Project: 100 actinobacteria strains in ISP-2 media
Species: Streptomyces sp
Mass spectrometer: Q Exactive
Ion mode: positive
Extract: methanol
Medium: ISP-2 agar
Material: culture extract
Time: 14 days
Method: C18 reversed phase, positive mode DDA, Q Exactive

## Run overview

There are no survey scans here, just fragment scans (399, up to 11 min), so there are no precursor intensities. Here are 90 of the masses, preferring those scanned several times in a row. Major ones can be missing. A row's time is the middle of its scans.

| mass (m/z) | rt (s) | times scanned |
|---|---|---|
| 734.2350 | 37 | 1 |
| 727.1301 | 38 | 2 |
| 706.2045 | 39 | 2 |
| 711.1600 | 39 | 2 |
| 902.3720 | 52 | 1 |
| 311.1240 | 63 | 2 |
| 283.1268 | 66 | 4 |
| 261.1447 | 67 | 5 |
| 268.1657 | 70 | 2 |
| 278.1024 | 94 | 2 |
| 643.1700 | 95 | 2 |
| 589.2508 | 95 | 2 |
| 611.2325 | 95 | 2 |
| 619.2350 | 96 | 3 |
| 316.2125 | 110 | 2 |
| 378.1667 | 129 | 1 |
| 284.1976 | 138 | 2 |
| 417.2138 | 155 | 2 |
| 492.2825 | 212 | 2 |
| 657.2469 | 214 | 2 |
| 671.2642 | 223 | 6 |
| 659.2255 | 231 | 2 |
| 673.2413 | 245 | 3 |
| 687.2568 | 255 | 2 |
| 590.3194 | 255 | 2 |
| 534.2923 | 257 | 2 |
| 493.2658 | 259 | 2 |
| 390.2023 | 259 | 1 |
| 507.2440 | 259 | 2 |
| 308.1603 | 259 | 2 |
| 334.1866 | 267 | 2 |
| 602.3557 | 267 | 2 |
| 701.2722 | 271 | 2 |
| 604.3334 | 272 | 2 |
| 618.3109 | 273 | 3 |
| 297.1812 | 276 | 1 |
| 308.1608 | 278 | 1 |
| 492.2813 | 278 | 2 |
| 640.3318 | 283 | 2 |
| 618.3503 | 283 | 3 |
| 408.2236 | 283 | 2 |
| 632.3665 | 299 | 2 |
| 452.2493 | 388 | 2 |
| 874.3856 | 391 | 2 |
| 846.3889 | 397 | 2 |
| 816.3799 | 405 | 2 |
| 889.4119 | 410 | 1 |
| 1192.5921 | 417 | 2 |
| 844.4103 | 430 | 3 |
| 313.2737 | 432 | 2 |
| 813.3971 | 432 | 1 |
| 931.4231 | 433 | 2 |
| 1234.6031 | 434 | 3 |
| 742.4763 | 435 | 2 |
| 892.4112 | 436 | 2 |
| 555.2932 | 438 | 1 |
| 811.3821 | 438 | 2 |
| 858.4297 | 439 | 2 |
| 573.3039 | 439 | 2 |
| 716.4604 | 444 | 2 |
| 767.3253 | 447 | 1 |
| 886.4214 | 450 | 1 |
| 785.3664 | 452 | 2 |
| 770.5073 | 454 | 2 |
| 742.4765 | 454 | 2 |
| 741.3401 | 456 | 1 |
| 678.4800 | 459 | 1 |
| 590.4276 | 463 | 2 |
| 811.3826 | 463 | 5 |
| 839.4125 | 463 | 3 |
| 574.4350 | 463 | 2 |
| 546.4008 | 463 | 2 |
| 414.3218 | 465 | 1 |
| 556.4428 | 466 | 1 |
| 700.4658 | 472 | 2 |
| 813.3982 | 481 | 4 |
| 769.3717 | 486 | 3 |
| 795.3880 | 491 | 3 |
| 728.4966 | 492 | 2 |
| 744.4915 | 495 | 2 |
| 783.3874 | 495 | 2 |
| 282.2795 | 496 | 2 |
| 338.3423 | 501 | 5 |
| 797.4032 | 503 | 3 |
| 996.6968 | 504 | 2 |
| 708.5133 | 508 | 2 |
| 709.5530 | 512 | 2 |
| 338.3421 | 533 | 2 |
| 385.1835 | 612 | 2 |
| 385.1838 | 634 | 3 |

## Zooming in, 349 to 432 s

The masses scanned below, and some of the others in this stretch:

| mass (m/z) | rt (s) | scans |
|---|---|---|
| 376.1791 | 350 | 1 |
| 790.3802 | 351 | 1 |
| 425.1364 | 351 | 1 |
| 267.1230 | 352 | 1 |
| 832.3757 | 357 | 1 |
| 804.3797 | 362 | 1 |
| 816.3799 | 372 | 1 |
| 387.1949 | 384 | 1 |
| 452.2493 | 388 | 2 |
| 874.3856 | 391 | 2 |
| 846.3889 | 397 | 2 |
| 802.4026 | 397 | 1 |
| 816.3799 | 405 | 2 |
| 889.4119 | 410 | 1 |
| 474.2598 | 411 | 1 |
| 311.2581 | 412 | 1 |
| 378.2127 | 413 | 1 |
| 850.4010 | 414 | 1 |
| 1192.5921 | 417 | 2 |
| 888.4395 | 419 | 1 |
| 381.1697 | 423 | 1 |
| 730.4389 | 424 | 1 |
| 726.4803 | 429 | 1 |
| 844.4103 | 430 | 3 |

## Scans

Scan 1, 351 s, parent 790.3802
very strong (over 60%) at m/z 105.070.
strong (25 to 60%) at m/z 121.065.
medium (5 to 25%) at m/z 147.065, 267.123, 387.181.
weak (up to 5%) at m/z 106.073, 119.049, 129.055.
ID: C44H56NO12+; most likely C22H26O6 as [2M+NH4]+. No structure assigned. This ion alone may not settle the call. Confidence 0.88.
Annotated peaks: 105.070 C8H9+; 121.065 C8H9O+; 147.065 C6H11O4+; 267.123 C14H19O5+; 387.181 C22H27O6+

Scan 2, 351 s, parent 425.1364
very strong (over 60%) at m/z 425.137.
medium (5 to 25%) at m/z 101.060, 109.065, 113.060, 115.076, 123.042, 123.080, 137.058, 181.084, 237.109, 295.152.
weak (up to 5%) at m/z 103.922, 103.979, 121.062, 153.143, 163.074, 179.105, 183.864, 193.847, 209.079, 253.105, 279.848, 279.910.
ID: Best ion formula, uncertain: C22H26KO6+. This ion alone may not settle the call.

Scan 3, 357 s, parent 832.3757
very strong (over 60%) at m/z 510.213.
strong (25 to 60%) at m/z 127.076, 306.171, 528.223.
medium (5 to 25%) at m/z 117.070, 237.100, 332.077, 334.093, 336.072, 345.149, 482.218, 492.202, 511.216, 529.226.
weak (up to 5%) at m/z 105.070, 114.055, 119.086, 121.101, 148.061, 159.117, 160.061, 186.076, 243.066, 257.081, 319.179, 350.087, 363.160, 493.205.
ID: By mass alone: 127.076 C7H11O2+, 117.070 C9H9+. No confident formula. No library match.

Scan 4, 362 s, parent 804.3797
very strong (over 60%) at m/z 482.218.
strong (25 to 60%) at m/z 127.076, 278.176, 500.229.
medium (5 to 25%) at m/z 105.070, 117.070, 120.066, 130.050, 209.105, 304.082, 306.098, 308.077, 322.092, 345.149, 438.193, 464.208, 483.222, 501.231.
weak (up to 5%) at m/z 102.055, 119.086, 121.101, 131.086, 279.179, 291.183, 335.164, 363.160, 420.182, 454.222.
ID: By mass alone: 130.050 C5H8NO3+, 127.076 C7H11O2+, 120.066 C4H10NO3+, 117.070 C9H9+, 105.070 C8H9+. No confident formula. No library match.

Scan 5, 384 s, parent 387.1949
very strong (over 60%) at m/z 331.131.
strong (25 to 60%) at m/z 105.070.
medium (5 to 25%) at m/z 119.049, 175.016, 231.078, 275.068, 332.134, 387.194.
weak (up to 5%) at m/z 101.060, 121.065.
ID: Precursor loses C4H8 to 331.131. By mass alone: 105.070 C8H9+. No confident formula. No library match.

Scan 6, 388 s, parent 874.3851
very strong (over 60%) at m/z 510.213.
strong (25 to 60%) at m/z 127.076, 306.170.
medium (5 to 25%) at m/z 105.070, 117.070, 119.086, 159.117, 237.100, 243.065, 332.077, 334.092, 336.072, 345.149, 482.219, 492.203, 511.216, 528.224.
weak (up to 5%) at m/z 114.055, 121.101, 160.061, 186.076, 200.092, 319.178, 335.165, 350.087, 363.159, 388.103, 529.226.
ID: By mass alone: 159.117 C12H15+, 127.076 C7H11O2+, 119.086 C9H11+, 117.070 C9H9+, 105.070 C8H9+. No confident formula. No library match.

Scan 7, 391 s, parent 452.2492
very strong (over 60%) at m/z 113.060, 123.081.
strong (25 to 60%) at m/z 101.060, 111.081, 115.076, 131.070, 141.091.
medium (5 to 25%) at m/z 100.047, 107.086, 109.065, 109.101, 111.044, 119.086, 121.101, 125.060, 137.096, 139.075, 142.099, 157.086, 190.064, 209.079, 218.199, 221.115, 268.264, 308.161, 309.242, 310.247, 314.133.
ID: Best ion formula, uncertain: C20H38NO10+. Confidence 0.55.
Annotated peaks: 101.060 C5H9O2+; 107.086 C8H11+; 109.065 C7H9O+; 109.101 C8H13+; 111.044 C6H7O2+; 111.081 C7H11O+; 113.060 C6H9O2+; 115.076 C6H11O2+; 119.086 C9H11+; 121.101 C9H13+; 123.081 C8H11O+; 125.060 C7H9O2+; 131.070 C6H11O3+; 137.096 C9H13O+; 139.075 C8H11O2+; 141.091 C8H13O2+; 157.086 C8H13O3+; 268.264 C17H34NO+; 308.161 C17H24O5+•; 309.242 C19H33O3+

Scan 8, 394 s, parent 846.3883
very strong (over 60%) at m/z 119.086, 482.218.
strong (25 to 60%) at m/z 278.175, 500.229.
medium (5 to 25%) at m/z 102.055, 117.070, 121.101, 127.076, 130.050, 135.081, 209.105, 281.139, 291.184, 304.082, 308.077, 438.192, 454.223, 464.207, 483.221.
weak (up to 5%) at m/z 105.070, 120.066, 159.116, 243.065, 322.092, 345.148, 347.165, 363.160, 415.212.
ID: By mass alone: 135.081 C9H11O+, 130.050 C5H8NO3+, 127.076 C7H11O2+, 121.101 C9H13+, 119.086 C9H11+, 117.070 C9H9+, 102.055 C4H8NO2+. No confident formula. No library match.

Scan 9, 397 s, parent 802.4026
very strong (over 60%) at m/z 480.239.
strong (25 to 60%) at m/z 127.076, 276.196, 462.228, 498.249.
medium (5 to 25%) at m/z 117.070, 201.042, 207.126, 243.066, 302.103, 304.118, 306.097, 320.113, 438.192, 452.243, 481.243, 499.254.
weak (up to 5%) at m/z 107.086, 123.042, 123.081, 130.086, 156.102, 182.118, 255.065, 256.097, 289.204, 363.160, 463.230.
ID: By mass alone: 127.076 C7H11O2+, 117.070 C9H9+. No confident formula. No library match.

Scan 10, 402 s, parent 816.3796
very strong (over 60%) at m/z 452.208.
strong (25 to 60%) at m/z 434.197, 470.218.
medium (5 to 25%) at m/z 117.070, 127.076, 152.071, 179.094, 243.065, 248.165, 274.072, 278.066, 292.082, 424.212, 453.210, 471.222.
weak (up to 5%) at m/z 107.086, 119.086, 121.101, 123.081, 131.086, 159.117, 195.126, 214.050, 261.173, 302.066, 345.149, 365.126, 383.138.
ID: By mass alone: 152.071 C8H10NO2+, 127.076 C7H11O2+, 117.070 C9H9+. No confident formula. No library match.

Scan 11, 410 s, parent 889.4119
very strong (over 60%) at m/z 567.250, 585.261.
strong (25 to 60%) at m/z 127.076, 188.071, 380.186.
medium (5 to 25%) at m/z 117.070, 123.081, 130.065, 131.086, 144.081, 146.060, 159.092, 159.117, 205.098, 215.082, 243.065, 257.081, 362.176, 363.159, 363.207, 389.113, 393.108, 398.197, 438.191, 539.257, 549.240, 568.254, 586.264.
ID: By mass alone: 159.117 C12H15+, 159.092 C10H11N2+, 144.081 C10H10N+, 131.086 C10H11+, 130.065 C9H8N+, 127.076 C7H11O2+, 123.081 C8H11O+, 117.070 C9H9+. Often a marker: 130.065 (indole methylene); isomers are possible. No confident formula. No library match.

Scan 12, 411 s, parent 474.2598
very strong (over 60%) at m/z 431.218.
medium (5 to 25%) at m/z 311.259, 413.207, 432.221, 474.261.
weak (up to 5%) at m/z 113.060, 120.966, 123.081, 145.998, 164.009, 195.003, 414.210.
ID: Tentatively the lipid LPE 16:1 (C21H42NO7P, [M+Na]+). Confidence 0.52.
Annotated peaks: 311.259 C19H35O3+; 413.207 C19H35NaO6P+ loss of C2H7NO; 431.218 C19H37NaO7P+ loss of C2H5N; 474.261 precursor

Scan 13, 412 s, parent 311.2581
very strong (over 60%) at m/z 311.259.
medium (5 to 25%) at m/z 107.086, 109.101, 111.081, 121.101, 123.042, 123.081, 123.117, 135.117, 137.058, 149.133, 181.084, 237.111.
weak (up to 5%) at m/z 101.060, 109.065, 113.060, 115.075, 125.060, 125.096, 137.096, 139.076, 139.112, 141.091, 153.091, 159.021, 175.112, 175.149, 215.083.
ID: Tentatively the lipid MG 16:1 (C19H36O4, [M+H-H2O]+). Confidence 0.54.
Annotated peaks: 101.060 C5H9O2+; 107.086 C8H11+; 109.065 C7H9O+; 109.101 C8H13+; 111.081 C7H11O+; 113.060 C6H9O2+; 115.075 C6H11O2+; 121.101 C9H13+; 123.081 C8H11O+; 123.117 C9H15+; 125.060 C7H9O2+; 125.096 C8H13O+; 135.117 C10H15+; 137.096 C9H13O+; 139.076 C8H11O2+; 139.112 C9H15O+; 141.091 C8H13O2+; 149.133 C11H17+; 153.091 C9H13O2+; 311.259 precursor

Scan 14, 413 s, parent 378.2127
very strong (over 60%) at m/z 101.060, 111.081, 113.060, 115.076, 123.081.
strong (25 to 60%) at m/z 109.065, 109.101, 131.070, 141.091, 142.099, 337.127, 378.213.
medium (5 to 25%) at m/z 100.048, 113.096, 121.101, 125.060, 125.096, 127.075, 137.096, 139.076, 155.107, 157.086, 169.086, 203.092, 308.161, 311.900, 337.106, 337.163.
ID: Best ion formula, uncertain: C17H32NO8+. Confidence 0.58.
Annotated peaks: 101.060 C5H9O2+; 109.065 C7H9O+; 109.101 C8H13+; 111.081 C7H11O+; 113.060 C6H9O2+; 113.096 C7H13O+; 115.076 C6H11O2+; 121.101 C9H13+; 123.081 C8H11O+; 125.060 C7H9O2+; 125.096 C8H13O+; 127.075 C7H11O2+; 131.070 C6H11O3+; 137.096 C9H13O+; 139.076 C8H11O2+; 141.091 C8H13O2+; 155.107 C9H15O2+; 157.086 C8H13O3+; 169.086 C9H13O3+; 203.092 C9H15O5+; 308.161 C17H24O5+•; 378.213 precursor

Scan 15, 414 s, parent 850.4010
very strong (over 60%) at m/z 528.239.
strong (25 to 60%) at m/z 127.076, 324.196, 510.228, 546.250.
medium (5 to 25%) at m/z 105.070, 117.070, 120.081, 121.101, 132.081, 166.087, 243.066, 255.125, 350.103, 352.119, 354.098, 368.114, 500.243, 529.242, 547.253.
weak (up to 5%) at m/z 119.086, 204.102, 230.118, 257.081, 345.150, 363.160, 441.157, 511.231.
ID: By mass alone: 132.081 C9H10N+, 127.076 C7H11O2+, 121.101 C9H13+, 120.081 C8H10N+, 117.070 C9H9+, 105.070 C8H9+. No confident formula. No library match.

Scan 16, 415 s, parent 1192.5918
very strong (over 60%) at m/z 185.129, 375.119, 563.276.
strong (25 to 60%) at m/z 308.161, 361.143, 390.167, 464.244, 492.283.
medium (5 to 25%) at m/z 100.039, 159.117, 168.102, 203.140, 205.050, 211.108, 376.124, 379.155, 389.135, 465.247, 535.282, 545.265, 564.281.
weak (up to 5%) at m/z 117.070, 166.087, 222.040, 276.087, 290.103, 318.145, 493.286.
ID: By mass alone: 159.117 C12H15+, 100.039 C4H6NO2+. No confident formula. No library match.

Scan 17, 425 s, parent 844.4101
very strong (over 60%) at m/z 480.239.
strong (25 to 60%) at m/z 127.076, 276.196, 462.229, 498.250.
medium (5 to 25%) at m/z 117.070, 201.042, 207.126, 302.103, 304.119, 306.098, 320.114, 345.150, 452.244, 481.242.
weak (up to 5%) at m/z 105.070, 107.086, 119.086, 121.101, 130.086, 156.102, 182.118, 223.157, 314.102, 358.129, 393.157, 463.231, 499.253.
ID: By mass alone: 127.076 C7H11O2+, 117.070 C9H9+. No confident formula. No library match.

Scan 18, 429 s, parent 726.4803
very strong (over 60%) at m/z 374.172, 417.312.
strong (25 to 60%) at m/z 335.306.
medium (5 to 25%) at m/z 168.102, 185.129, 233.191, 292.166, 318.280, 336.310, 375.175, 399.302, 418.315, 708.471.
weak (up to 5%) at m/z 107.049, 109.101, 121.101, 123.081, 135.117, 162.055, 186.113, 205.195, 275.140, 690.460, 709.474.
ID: Precursor loses H2O to 708.471. No confident formula. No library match.

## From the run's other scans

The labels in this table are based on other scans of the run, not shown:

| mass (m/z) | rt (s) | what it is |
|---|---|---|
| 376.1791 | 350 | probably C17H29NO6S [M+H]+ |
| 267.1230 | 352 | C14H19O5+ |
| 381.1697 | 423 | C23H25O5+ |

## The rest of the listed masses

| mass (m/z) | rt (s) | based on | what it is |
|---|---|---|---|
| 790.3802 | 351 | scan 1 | probably C22H26O6 [2M+NH4]+ |
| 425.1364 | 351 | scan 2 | tentatively C22H26KO6+ |
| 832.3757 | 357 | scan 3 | unknown |
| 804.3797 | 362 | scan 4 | unknown |
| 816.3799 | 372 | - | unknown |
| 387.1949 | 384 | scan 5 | unknown |
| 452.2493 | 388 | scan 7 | tentatively C20H38NO10+ |
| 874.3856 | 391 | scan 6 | unknown |
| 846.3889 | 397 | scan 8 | unknown |
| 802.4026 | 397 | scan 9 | unknown |
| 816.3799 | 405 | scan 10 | unknown |
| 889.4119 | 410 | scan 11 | unknown |
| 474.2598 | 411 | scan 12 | tentatively LPE 16:1, C21H42NO7P [M+Na]+ |
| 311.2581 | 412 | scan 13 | tentatively MG 16:1, C19H36O4 [M+H-H2O]+ |
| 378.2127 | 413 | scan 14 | tentatively C17H32NO8+ |
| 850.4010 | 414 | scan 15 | unknown |
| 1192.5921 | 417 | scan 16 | unknown |
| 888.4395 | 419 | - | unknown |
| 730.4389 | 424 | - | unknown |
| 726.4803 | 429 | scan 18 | unknown |
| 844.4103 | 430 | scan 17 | unknown |